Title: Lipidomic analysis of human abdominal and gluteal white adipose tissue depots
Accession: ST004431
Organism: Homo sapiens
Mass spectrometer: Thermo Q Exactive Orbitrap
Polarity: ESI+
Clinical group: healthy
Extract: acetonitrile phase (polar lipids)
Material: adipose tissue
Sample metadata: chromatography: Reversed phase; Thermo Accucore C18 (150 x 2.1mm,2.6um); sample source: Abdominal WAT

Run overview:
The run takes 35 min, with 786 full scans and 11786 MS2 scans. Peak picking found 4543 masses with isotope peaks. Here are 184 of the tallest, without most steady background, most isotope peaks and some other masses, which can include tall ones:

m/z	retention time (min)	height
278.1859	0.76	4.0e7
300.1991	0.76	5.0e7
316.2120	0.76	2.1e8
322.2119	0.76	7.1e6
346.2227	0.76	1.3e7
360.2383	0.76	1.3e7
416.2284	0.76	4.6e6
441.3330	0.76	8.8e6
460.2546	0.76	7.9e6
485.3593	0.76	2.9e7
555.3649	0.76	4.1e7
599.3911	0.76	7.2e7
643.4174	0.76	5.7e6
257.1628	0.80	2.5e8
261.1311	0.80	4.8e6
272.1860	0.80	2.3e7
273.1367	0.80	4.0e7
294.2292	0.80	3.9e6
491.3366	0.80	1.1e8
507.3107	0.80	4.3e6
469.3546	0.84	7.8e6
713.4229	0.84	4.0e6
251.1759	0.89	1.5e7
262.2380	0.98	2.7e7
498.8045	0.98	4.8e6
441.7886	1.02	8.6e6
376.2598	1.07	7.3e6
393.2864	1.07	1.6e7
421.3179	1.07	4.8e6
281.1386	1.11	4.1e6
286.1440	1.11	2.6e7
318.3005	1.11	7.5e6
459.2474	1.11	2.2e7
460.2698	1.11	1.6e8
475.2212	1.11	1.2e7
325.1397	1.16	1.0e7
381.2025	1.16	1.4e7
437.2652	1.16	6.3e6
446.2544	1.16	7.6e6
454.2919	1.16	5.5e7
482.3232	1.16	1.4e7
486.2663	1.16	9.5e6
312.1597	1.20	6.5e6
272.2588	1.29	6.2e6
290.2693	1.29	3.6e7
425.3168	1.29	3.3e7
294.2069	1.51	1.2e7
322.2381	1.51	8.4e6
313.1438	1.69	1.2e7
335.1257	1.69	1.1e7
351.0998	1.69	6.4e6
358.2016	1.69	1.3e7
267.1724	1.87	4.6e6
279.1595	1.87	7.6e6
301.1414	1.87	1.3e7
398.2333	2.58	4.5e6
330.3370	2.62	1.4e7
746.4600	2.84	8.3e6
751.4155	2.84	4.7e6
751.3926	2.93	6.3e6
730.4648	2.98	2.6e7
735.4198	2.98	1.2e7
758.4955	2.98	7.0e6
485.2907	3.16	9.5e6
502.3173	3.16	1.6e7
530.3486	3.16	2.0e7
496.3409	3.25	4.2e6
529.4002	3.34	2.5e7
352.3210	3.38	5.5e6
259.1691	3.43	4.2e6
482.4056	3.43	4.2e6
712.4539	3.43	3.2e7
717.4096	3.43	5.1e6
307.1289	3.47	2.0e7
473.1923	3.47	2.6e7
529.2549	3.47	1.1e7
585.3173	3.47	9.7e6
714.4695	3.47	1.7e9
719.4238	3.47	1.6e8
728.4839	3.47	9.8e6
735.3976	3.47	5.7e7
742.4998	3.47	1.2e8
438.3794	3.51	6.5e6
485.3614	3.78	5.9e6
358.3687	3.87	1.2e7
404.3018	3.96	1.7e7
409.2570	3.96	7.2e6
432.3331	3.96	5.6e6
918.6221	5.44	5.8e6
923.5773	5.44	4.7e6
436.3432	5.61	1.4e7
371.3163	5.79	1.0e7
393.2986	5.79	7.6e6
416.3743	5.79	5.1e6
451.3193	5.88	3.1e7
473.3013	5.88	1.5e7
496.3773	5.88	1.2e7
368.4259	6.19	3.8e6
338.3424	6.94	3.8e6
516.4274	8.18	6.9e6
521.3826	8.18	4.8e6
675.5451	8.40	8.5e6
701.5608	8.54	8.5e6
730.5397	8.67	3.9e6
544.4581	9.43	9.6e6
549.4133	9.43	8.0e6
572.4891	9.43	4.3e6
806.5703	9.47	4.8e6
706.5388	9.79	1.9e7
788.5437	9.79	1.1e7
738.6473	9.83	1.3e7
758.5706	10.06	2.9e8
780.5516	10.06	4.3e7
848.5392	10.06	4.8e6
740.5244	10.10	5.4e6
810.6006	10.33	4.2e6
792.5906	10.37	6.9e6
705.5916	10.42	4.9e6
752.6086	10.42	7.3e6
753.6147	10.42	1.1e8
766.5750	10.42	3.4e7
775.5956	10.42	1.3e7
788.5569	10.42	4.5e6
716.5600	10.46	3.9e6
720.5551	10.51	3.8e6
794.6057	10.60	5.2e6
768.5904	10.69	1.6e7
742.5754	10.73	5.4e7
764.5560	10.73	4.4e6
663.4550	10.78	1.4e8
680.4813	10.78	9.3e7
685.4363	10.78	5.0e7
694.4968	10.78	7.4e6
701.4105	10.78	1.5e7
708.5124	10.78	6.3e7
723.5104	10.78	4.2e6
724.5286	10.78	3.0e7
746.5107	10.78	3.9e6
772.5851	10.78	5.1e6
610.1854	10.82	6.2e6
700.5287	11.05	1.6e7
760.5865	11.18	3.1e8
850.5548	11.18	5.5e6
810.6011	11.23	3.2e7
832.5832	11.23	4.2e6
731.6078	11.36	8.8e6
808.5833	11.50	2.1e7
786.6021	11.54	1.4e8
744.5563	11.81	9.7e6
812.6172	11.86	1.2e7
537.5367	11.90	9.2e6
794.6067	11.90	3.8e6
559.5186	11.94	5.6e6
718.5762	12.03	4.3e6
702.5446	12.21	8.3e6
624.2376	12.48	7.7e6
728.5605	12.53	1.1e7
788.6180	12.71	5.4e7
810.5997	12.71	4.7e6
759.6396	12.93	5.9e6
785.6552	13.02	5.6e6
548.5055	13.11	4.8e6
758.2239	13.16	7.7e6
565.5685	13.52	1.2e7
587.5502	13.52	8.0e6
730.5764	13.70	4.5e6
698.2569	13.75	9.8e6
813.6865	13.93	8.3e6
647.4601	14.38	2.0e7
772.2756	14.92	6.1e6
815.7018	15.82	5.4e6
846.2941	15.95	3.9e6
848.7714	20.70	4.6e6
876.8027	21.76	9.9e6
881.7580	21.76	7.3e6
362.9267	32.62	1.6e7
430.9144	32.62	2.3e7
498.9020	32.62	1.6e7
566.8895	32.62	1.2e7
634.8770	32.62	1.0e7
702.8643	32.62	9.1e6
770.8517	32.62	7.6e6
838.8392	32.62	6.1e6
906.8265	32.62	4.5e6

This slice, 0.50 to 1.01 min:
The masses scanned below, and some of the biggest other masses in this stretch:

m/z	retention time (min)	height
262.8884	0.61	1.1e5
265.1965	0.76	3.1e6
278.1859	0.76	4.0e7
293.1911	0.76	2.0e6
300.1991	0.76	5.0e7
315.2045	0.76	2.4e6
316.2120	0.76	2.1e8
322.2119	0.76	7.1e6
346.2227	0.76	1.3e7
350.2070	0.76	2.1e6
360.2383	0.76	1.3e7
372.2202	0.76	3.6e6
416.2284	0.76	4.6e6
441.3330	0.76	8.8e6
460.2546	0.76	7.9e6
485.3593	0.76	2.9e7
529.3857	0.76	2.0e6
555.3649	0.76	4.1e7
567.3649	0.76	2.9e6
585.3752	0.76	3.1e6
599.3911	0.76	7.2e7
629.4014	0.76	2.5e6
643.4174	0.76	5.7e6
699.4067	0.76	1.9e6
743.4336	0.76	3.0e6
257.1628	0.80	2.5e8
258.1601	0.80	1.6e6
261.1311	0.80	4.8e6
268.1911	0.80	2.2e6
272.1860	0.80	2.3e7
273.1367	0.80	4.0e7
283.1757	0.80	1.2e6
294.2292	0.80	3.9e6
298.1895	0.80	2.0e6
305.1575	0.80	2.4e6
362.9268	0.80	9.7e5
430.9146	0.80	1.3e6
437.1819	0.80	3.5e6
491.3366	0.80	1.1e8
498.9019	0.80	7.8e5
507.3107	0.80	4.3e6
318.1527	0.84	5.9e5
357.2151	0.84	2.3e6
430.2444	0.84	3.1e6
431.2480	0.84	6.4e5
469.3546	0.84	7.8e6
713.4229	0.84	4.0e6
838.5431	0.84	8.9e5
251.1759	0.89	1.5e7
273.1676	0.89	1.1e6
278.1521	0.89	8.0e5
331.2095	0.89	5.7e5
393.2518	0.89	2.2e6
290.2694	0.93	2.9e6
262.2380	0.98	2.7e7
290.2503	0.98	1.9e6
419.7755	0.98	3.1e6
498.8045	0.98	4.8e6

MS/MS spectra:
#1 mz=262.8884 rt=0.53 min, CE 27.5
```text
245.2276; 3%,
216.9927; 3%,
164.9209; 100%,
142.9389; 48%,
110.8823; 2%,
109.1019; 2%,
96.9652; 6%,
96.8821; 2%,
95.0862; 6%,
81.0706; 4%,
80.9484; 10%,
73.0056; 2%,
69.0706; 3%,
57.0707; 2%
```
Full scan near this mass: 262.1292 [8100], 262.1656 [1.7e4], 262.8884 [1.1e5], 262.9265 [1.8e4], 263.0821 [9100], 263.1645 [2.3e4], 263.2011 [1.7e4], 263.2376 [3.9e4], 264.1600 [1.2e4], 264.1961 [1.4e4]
Reads as inorganic or metal-containing ion. The spectrum may be mixed.

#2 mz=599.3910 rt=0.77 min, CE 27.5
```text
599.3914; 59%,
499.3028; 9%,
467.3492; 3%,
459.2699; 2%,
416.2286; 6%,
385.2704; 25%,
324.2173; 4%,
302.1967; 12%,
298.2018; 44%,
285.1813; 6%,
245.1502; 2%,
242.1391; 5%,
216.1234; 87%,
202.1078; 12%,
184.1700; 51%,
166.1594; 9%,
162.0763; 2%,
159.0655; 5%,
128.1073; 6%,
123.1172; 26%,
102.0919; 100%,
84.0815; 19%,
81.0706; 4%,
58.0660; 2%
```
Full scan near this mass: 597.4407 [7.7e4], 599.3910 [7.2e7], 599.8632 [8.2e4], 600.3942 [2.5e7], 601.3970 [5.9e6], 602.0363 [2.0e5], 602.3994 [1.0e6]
Tentative formulas, best first: C31H55N2O9+ 0.74. Assuming C31H55N2O9+: fragments: 499.3028 C25H43N2O8+, 416.2286 C20H34NO8+, 385.2704 C20H37N2O5+, 302.1967 C15H28NO5+, 298.2018 C16H28NO4+, 285.1813 C14H25N2O4+, 242.1391 C12H20NO4+, 216.1234 C10H18NO4+, 202.1078 C9H16NO4+, 184.1700 C11H22NO+, 166.1594 C11H20N+, 159.0655 C7H11O4+, 128.1073 C7H14NO+, 123.1172 C9H15+, 102.0919 C5H12NO+, 84.0815 C5H10N+. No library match.

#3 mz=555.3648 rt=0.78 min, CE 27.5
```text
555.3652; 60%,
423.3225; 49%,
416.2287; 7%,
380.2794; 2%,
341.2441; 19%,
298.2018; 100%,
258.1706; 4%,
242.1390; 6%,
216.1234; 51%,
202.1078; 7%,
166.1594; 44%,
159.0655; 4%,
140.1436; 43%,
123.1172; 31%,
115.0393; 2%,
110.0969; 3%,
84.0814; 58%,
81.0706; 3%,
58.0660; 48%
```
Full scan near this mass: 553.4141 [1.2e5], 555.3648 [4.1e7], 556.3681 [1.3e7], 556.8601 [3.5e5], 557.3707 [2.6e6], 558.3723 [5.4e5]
C29H51N2O8+; most likely C29H50N2O8 as [M+H]+. No structure assigned.
Assigned peaks:
  m/z 58.0660 C3H8N+
  m/z 84.0814 C5H10N+
  m/z 123.1172 C9H15+
  m/z 140.1436 C9H18N+
  m/z 159.0655 C7H11O4+
  m/z 166.1594 C11H20N+
  m/z 202.1078 C9H16NO4+
  m/z 216.1234 C10H18NO4+
  m/z 242.1390 C12H20NO4+
  m/z 258.1706 C13H24NO4+
  m/z 298.2018 C16H28NO4+
  m/z 341.2441 C18H33N2O4+
  m/z 416.2287 C20H34NO8+
  m/z 423.3225 C24H43N2O4+
  m/z 555.3652 C29H51N2O8+ (precursor)

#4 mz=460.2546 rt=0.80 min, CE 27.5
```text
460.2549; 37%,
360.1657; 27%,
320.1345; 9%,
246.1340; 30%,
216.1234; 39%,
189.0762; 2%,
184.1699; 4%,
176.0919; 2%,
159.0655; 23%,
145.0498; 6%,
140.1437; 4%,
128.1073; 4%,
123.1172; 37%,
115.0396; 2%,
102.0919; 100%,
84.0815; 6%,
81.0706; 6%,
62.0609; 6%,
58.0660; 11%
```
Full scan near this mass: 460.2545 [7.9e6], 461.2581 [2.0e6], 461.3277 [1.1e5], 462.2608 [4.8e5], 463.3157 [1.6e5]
Tentative formulas, best first: C22H38NO9+ 0.84. Assuming C22H38NO9+: assigned product ions: 360.1657 C16H26NO8+, 320.1345 C13H22NO8+, 246.1340 C11H20NO5+, 216.1234 C10H18NO4+, 159.0655 C7H11O4+, 145.0498 C6H9O4+, 123.1172 C9H15+, 81.0706 C6H9+. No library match.

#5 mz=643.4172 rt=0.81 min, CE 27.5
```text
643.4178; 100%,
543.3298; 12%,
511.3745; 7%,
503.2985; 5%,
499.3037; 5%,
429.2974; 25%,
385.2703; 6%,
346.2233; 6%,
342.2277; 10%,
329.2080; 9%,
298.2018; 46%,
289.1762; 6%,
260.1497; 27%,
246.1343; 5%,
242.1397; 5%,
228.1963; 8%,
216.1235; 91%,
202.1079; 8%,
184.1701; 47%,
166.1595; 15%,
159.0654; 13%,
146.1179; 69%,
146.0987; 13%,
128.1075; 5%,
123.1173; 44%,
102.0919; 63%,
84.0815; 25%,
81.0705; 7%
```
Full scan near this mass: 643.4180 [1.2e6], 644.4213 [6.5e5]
Best ion formula, uncertain: C33H59N2O10+.
Assigned peaks:
  m/z 81.0705 C6H9+
  m/z 84.0815 C5H10N+
  m/z 102.0919 C5H12NO+
  m/z 123.1173 C9H15+
  m/z 128.1075 C7H14NO+
  m/z 146.1179 C7H16NO2+
  m/z 159.0654 C7H11O4+
  m/z 166.1595 C11H20N+
  m/z 184.1701 C11H22NO+
  m/z 202.1079 C9H16NO4+
  m/z 216.1235 C10H18NO4+
  m/z 228.1963 C13H26NO2+
  m/z 242.1397 C12H20NO4+
  m/z 246.1343 C11H20NO5+
  m/z 260.1497 C12H22NO5+
  m/z 289.1762 C13H25N2O5+
  m/z 298.2018 C16H28NO4+
  m/z 329.2080 C16H29N2O5+
  m/z 342.2277 C18H32NO5+
  m/z 346.2233 C17H32NO6+
  m/z 385.2703 C20H37N2O5+
  m/z 429.2974 C22H41N2O6+
  m/z 499.3037 C25H43N2O8+
  m/z 503.2985 C24H43N2O9+
  m/z 511.3745 C28H51N2O6+
  m/z 543.3298 C27H47N2O9+
  m/z 643.4178 C33H59N2O10+ (precursor)

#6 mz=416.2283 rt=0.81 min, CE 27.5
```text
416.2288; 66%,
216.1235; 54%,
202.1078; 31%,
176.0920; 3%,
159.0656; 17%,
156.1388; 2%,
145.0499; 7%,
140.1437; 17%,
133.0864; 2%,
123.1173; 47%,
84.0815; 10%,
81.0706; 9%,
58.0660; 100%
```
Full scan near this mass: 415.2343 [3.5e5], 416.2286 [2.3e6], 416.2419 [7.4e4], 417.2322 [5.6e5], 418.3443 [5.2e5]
C20H34NO8+; most likely C20H33NO8 as [M+H]+. No structure assigned. This scan alone may not settle the call.
Assigned peaks:
  m/z 58.0660 C3H8N+
  m/z 81.0706 C6H9+
  m/z 84.0815 C5H10N+
  m/z 123.1173 C9H15+
  m/z 140.1437 C9H18N+
  m/z 145.0499 C6H9O4+
  m/z 159.0656 C7H11O4+
  m/z 202.1078 C9H16NO4+
  m/z 216.1235 C10H18NO4+
  m/z 416.2288 C20H34NO8+ (precursor)

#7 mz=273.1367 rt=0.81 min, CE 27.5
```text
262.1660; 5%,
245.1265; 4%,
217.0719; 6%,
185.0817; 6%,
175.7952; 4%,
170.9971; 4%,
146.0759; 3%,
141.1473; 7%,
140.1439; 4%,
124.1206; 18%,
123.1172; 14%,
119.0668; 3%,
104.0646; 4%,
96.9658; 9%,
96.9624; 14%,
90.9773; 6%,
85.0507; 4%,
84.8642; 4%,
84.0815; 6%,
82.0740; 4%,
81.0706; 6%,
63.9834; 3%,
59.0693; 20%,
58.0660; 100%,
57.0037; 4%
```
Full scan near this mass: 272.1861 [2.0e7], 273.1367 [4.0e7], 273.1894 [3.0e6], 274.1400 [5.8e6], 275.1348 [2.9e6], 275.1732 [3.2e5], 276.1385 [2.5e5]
Small ions: 123.1172 C9H15+, 84.0815 C5H10N+, 81.0706 C6H9+. No confident formula. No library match.

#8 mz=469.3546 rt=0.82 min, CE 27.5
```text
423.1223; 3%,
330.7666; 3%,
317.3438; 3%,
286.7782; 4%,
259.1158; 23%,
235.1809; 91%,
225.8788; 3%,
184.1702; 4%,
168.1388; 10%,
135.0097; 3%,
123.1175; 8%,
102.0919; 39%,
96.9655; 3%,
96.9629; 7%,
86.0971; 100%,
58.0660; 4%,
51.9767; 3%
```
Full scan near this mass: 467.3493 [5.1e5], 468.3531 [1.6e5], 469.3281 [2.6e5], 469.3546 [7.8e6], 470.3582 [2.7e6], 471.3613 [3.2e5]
Best ion formula, uncertain: C28H45N4O2+.
Assigned peaks:
  m/z 58.0660 C3H8N+
  m/z 86.0971 C5H12N+
  m/z 102.0919 C5H12NO+
  m/z 123.1175 C9H15+
  m/z 168.1388 C10H18NO+
  m/z 184.1702 C11H22NO+
  m/z 235.1809 C14H23N2O+

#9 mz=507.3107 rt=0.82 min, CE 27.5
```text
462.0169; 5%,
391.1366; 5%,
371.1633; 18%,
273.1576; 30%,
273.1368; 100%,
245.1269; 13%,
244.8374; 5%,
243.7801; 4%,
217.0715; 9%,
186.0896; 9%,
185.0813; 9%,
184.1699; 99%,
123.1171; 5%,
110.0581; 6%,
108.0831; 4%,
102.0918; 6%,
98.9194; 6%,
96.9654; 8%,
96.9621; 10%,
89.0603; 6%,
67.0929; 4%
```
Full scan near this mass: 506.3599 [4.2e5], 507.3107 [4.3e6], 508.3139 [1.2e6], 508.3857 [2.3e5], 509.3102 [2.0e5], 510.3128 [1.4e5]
Appears at about the same time as scan 8, and the two masses fit one molecule, C28H44N4O2, as [M+H]+ there and [M+K]+ here. The ion is then C28H44KN4O2+.
Assigned peaks:
  m/z 102.0918 C5H12NO+
  m/z 123.1171 C9H15+
  m/z 184.1699 C11H22NO+
  m/z 185.0813 C5H14KN4O+
  m/z 186.0896 C7H17KNO2+
  m/z 273.1368 C14H22KN2O+

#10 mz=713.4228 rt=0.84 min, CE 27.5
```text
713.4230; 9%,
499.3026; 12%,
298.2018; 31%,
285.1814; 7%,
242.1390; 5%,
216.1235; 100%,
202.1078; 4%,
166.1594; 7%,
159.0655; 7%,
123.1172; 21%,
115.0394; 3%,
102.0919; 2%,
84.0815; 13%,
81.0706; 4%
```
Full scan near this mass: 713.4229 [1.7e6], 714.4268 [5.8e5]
Best ion formula, uncertain: C36H61N2O12+.
Assigned peaks:
  m/z 84.0815 C5H10N+
  m/z 123.1172 C9H15+
  m/z 159.0655 C7H11O4+
  m/z 166.1594 C11H20N+
  m/z 202.1078 C9H16NO4+
  m/z 216.1235 C10H18NO4+
  m/z 242.1390 C12H20NO4+
  m/z 285.1814 C14H25N2O4+
  m/z 298.2018 C16H28NO4+
  m/z 499.3026 C25H43N2O8+
  m/z 713.4230 C36H61N2O12+ (precursor)

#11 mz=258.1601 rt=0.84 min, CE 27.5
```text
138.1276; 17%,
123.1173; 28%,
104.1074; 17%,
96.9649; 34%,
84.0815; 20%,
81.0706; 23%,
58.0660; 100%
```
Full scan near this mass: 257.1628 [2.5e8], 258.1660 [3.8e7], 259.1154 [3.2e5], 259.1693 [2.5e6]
Small ions: 123.1173 C9H15+, 104.1074 C5H14NO+, 84.0815 C5H10N+, 81.0706 C6H9+. Possible markers: 104.1074 (choline), 84.0815 (lysine or pipecolate immonium). No confident formula. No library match. The spectrum may be mixed.

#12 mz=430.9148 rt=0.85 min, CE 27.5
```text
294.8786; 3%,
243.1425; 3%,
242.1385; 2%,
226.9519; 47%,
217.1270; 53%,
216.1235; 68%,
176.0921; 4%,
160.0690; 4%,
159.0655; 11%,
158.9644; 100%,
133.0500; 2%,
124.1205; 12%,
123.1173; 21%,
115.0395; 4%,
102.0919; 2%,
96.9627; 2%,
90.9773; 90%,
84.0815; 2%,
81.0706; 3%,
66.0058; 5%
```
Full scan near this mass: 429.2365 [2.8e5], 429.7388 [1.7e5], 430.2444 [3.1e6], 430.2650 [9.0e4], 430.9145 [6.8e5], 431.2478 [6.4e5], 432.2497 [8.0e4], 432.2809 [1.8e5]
Reads as salt cluster ion. This ion alone may not settle the call.

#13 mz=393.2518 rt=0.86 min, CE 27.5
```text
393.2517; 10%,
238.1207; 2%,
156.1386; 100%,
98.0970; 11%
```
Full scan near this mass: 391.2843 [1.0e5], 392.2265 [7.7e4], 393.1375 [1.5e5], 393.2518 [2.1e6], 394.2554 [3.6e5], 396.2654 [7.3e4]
Small ions: 156.1386 C9H18NO+, 98.0970 C6H12N+. Tentative formulas, best first: C18H38N2O5P+ 0.25. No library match.

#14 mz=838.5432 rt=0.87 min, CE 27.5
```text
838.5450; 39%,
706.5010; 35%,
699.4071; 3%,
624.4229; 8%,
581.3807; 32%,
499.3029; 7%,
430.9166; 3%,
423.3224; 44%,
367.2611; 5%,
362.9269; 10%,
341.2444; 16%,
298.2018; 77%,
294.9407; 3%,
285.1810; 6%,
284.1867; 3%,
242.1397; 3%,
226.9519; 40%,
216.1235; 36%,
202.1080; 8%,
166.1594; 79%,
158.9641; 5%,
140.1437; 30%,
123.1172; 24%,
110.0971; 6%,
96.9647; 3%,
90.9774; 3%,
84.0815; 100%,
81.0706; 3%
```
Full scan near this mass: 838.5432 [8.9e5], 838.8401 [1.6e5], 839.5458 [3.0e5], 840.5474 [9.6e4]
Precursor loses C5H8O4 to 706.5010. Small ions: 166.1594 C11H20N+, 140.1437 C9H18N+, 123.1172 C9H15+, 110.0971 C7H12N+, 84.0815 C5H10N+. Possible markers: 84.0815 (lysine or pipecolate immonium). No confident formula. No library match.

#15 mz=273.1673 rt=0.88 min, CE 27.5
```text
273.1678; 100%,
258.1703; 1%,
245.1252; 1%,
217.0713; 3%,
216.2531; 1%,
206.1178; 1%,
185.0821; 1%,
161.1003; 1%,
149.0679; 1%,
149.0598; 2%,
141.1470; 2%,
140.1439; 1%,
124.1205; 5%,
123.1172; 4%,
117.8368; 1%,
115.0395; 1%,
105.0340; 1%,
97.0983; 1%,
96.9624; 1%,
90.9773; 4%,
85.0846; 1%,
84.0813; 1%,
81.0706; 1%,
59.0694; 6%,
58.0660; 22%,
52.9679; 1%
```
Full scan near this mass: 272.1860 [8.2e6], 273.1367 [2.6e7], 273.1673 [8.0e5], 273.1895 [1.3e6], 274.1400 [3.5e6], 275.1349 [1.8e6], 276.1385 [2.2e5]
The ion is C12H26NaO5+. This ion alone may not settle the call. The spectrum may be mixed.

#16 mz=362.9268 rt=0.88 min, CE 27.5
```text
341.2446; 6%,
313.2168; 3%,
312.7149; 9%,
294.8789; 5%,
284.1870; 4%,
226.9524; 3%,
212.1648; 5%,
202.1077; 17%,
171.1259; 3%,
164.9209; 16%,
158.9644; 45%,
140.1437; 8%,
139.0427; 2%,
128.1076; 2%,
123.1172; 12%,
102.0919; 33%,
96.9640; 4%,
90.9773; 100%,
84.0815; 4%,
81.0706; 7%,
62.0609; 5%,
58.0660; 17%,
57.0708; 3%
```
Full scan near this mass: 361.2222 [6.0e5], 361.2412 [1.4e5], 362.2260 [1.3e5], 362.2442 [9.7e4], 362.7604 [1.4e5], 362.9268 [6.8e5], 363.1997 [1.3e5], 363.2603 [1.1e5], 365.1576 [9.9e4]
Small ions: 140.1437 C9H18N+, 123.1172 C9H15+, 102.0919 C5H12NO+, 81.0706 C6H9+. No confident formula. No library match.

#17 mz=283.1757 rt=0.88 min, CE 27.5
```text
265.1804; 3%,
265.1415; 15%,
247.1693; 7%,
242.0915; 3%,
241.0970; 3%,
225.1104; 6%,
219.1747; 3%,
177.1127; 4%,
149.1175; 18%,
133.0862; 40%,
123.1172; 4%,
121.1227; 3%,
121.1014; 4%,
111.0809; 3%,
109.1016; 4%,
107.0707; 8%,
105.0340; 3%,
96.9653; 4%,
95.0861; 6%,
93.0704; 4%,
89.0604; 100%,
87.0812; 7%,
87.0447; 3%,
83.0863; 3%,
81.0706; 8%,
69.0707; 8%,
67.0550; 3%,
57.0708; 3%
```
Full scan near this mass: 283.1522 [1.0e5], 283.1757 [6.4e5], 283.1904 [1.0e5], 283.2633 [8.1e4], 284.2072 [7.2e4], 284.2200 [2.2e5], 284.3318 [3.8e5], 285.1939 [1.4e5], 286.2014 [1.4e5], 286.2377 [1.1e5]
Likely Hexaethylene glycol, OCCOCCOCCOCCOCCOCCO (C12H26O7, [M+H]+).
Assigned peaks:
  m/z 69.0707 C5H9+
  m/z 81.0706 C6H9+
  m/z 87.0812 C5H11O+
  m/z 89.0604 C4H9O2+ (piece *CCOCCO)
  m/z 95.0861 C7H11+
  m/z 107.0707 C4H11O3+ (piece *OCCOCCO)
  m/z 109.1016 C8H13+
  m/z 121.1014 C9H13+
  m/z 133.0862 C6H13O3+ (piece *CCOCCOCCO)
  m/z 149.1175 C7H17O3+
  m/z 177.1127 C8H17O4+ (piece *CCOCCOCCOCCO)
Ranked candidates for C12H26O7 [M+H]+:
  Hexaethylene glycol, OCCOCCOCCOCCOCCOCCO: 0.82
  none of these: 0.18

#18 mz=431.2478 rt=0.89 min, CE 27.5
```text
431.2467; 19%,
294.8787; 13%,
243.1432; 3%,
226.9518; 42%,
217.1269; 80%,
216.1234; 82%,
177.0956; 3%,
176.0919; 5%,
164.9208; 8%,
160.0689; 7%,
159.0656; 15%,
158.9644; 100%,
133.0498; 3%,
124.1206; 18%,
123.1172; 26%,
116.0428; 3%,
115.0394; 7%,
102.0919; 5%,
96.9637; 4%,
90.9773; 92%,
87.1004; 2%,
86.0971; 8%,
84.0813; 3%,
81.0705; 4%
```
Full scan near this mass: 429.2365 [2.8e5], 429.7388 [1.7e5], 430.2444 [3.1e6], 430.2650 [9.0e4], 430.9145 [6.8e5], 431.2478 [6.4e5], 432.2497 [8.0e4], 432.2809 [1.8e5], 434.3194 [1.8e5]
The ion is C21H36NO8+. What was isolated is the M+1 isotope of that ion. The spectrum may be mixed.

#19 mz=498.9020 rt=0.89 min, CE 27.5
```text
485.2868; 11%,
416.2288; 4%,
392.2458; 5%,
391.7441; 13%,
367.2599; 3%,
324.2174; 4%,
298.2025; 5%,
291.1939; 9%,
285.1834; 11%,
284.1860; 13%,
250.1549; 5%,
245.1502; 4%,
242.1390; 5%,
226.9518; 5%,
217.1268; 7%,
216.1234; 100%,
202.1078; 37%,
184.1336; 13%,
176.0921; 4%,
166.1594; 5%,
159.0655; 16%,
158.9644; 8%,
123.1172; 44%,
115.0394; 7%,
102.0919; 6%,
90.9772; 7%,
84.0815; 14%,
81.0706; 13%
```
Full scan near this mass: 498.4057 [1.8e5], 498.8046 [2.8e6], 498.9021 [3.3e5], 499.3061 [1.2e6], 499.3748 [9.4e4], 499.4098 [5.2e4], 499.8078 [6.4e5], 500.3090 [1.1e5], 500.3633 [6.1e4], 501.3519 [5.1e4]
Small ions: 159.0655 C7H11O4+, 123.1172 C9H15+, 115.0394 C5H7O3+, 102.0919 C5H12NO+, 84.0815 C5H10N+, 81.0706 C6H9+. No confident formula. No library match. The spectrum may be mixed.

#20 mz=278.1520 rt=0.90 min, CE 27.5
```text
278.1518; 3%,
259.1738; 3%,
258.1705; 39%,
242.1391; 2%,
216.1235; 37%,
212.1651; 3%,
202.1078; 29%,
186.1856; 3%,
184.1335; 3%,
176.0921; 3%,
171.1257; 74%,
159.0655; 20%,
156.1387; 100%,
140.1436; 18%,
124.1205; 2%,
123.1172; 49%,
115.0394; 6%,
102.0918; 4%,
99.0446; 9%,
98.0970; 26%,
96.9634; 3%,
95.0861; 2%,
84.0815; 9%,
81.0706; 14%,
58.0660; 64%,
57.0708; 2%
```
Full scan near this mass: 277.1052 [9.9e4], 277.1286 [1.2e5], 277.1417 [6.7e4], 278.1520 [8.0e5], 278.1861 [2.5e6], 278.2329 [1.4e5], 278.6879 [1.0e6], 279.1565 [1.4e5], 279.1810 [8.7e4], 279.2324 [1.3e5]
Small ions: 156.1387 C9H18NO+, 140.1436 C9H18N+, 123.1172 C9H15+, 115.0394 C5H7O3+, 99.0446 C5H7O2+, 98.0970 C6H12N+, 84.0815 C5H10N+, 81.0706 C6H9+. No confident formula. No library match. The spectrum may be mixed.

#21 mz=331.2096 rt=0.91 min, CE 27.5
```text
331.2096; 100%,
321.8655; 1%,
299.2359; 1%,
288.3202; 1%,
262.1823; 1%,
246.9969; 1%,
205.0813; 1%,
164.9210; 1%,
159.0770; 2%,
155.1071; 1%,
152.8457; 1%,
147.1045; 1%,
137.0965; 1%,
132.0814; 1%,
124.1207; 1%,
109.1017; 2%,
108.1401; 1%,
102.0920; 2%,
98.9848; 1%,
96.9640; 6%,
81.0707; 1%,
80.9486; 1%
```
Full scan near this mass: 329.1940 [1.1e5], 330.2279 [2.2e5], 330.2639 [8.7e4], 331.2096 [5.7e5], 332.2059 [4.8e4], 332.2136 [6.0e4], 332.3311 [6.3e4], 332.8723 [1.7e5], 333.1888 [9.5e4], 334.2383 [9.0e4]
The ion is C15H32NaO6+. This ion alone may not settle the call.

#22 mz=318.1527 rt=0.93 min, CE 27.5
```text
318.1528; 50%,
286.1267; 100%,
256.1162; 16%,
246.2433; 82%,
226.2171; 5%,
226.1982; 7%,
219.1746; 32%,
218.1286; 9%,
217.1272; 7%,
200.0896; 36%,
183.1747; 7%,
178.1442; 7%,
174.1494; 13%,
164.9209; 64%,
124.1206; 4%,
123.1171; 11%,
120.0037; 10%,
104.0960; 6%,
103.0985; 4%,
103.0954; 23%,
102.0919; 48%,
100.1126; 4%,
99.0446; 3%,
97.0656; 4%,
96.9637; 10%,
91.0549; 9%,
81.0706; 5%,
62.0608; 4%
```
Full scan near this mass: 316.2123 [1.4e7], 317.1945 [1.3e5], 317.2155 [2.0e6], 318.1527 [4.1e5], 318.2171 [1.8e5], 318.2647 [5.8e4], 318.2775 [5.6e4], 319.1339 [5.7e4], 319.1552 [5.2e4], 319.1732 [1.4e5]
Precursor loses CH4O to 286.1267. Small ions: 174.1494 C9H20NO2+, 123.1171 C9H15+, 102.0919 C5H12NO+, 91.0549 C7H7+, 81.0706 C6H9+. No confident formula. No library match.

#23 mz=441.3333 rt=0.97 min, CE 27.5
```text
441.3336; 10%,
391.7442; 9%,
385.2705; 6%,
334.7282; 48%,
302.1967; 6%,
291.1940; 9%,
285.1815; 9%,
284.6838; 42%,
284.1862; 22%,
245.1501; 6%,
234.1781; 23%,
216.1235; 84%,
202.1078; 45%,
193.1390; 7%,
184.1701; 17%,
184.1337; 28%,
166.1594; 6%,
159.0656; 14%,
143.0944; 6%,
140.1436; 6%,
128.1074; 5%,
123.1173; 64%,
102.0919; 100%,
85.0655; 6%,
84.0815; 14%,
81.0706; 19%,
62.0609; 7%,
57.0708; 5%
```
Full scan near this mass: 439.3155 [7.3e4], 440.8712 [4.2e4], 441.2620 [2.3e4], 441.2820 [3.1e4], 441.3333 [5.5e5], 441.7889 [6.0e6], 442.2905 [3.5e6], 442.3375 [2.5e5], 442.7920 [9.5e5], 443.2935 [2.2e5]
Best ion formula, uncertain: C24H45N2O5+. The spectrum may be mixed.
Assigned peaks:
  m/z 57.0708 C4H9+
  m/z 62.0609 C2H8NO+
  m/z 81.0706 C6H9+
  m/z 84.0815 C5H10N+
  m/z 85.0655 C5H9O+
  m/z 102.0919 C5H12NO+
  m/z 123.1173 C9H15+
  m/z 128.1074 C7H14NO+
  m/z 140.1436 C9H18N+
  m/z 159.0656 C7H11O4+
  m/z 166.1594 C11H20N+
  m/z 184.1337 C10H18NO2+
  m/z 184.1701 C11H22NO+
  m/z 202.1078 C9H16NO4+
  m/z 216.1235 C10H18NO4+
  m/z 245.1501 C11H21N2O4+
  m/z 284.1862 C15H26NO4+
  m/z 285.1815 C14H25N2O4+
  m/z 302.1967 C15H28NO5+
  m/z 385.2705 C20H37N2O5+
  m/z 441.3336 C24H45N2O5+ (precursor)

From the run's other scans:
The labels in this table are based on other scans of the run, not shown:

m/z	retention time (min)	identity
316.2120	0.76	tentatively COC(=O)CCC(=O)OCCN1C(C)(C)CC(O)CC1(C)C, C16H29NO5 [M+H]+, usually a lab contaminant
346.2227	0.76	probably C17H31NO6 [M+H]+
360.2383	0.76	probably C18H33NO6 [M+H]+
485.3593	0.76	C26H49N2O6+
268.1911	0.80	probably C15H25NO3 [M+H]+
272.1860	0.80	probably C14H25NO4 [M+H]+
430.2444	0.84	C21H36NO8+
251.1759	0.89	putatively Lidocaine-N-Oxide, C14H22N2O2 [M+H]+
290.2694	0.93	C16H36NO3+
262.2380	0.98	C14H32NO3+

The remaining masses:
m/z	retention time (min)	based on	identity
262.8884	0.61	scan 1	probably an inorganic or metal-containing ion
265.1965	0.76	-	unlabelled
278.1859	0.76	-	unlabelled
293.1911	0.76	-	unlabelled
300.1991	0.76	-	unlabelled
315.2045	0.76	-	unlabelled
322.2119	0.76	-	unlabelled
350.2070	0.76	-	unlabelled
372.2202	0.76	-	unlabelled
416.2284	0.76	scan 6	probably C20H33NO8 [M+H]+
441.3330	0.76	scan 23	tentatively C24H45N2O5+ (the spectrum may be mixed)
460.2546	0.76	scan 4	unlabelled
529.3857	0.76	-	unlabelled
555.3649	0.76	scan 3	probably C29H50N2O8 [M+H]+
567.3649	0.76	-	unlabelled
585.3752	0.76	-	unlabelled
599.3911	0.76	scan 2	unlabelled
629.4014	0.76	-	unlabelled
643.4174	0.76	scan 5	tentatively C33H59N2O10+
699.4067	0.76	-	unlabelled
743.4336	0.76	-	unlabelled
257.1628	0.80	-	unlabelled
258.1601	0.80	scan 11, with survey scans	probably an isotope peak of 257.1628
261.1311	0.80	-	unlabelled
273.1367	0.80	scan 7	unlabelled
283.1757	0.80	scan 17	likely Hexaethylene glycol, C12H26O7 [M+H]+, usually a lab contaminant
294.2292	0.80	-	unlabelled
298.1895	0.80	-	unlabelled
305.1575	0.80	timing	probably [M+Na]+ of the molecule that gives 283.1757 (likely Hexaethylene glycol), usually a lab contaminant
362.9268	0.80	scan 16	unlabelled
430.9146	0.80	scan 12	probably a salt cluster ion
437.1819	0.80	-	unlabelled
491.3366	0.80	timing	probably [M+Na]+ of the molecule that gives 469.3546 (tentatively C28H44N4O2)
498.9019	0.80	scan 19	unlabelled
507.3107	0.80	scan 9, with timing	probably [M+K]+ of the molecule that gives 469.3546 (tentatively C28H44N4O2)
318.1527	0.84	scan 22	unlabelled
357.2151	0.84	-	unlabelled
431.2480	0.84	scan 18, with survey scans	probably an isotope peak of 430.2444
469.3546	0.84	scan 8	tentatively C28H45N4O2+, which with 491.3366 and 507.3107 fits [M+H]+ of C28H44N4O2
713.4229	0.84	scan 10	tentatively C36H61N2O12+
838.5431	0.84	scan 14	unlabelled
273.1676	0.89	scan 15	probably C12H26NaO5+ (the spectrum may be mixed)
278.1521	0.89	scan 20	unlabelled
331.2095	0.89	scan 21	probably C15H32NaO6+
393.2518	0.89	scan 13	unlabelled
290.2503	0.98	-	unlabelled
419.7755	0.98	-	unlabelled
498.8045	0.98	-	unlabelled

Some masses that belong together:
- At 0.80 min, 2 masses probably come from one molecule, likely Hexaethylene glycol (C12H26O7), usually a lab contaminant: 283.1757 [M+H]+ and 305.1575 [M+Na]+.
- At 0.84 min, 3 masses probably come from one molecule, C28H44N4O2: 469.3546 [M+H]+, 491.3366 [M+Na]+ and 507.3107 [M+K]+.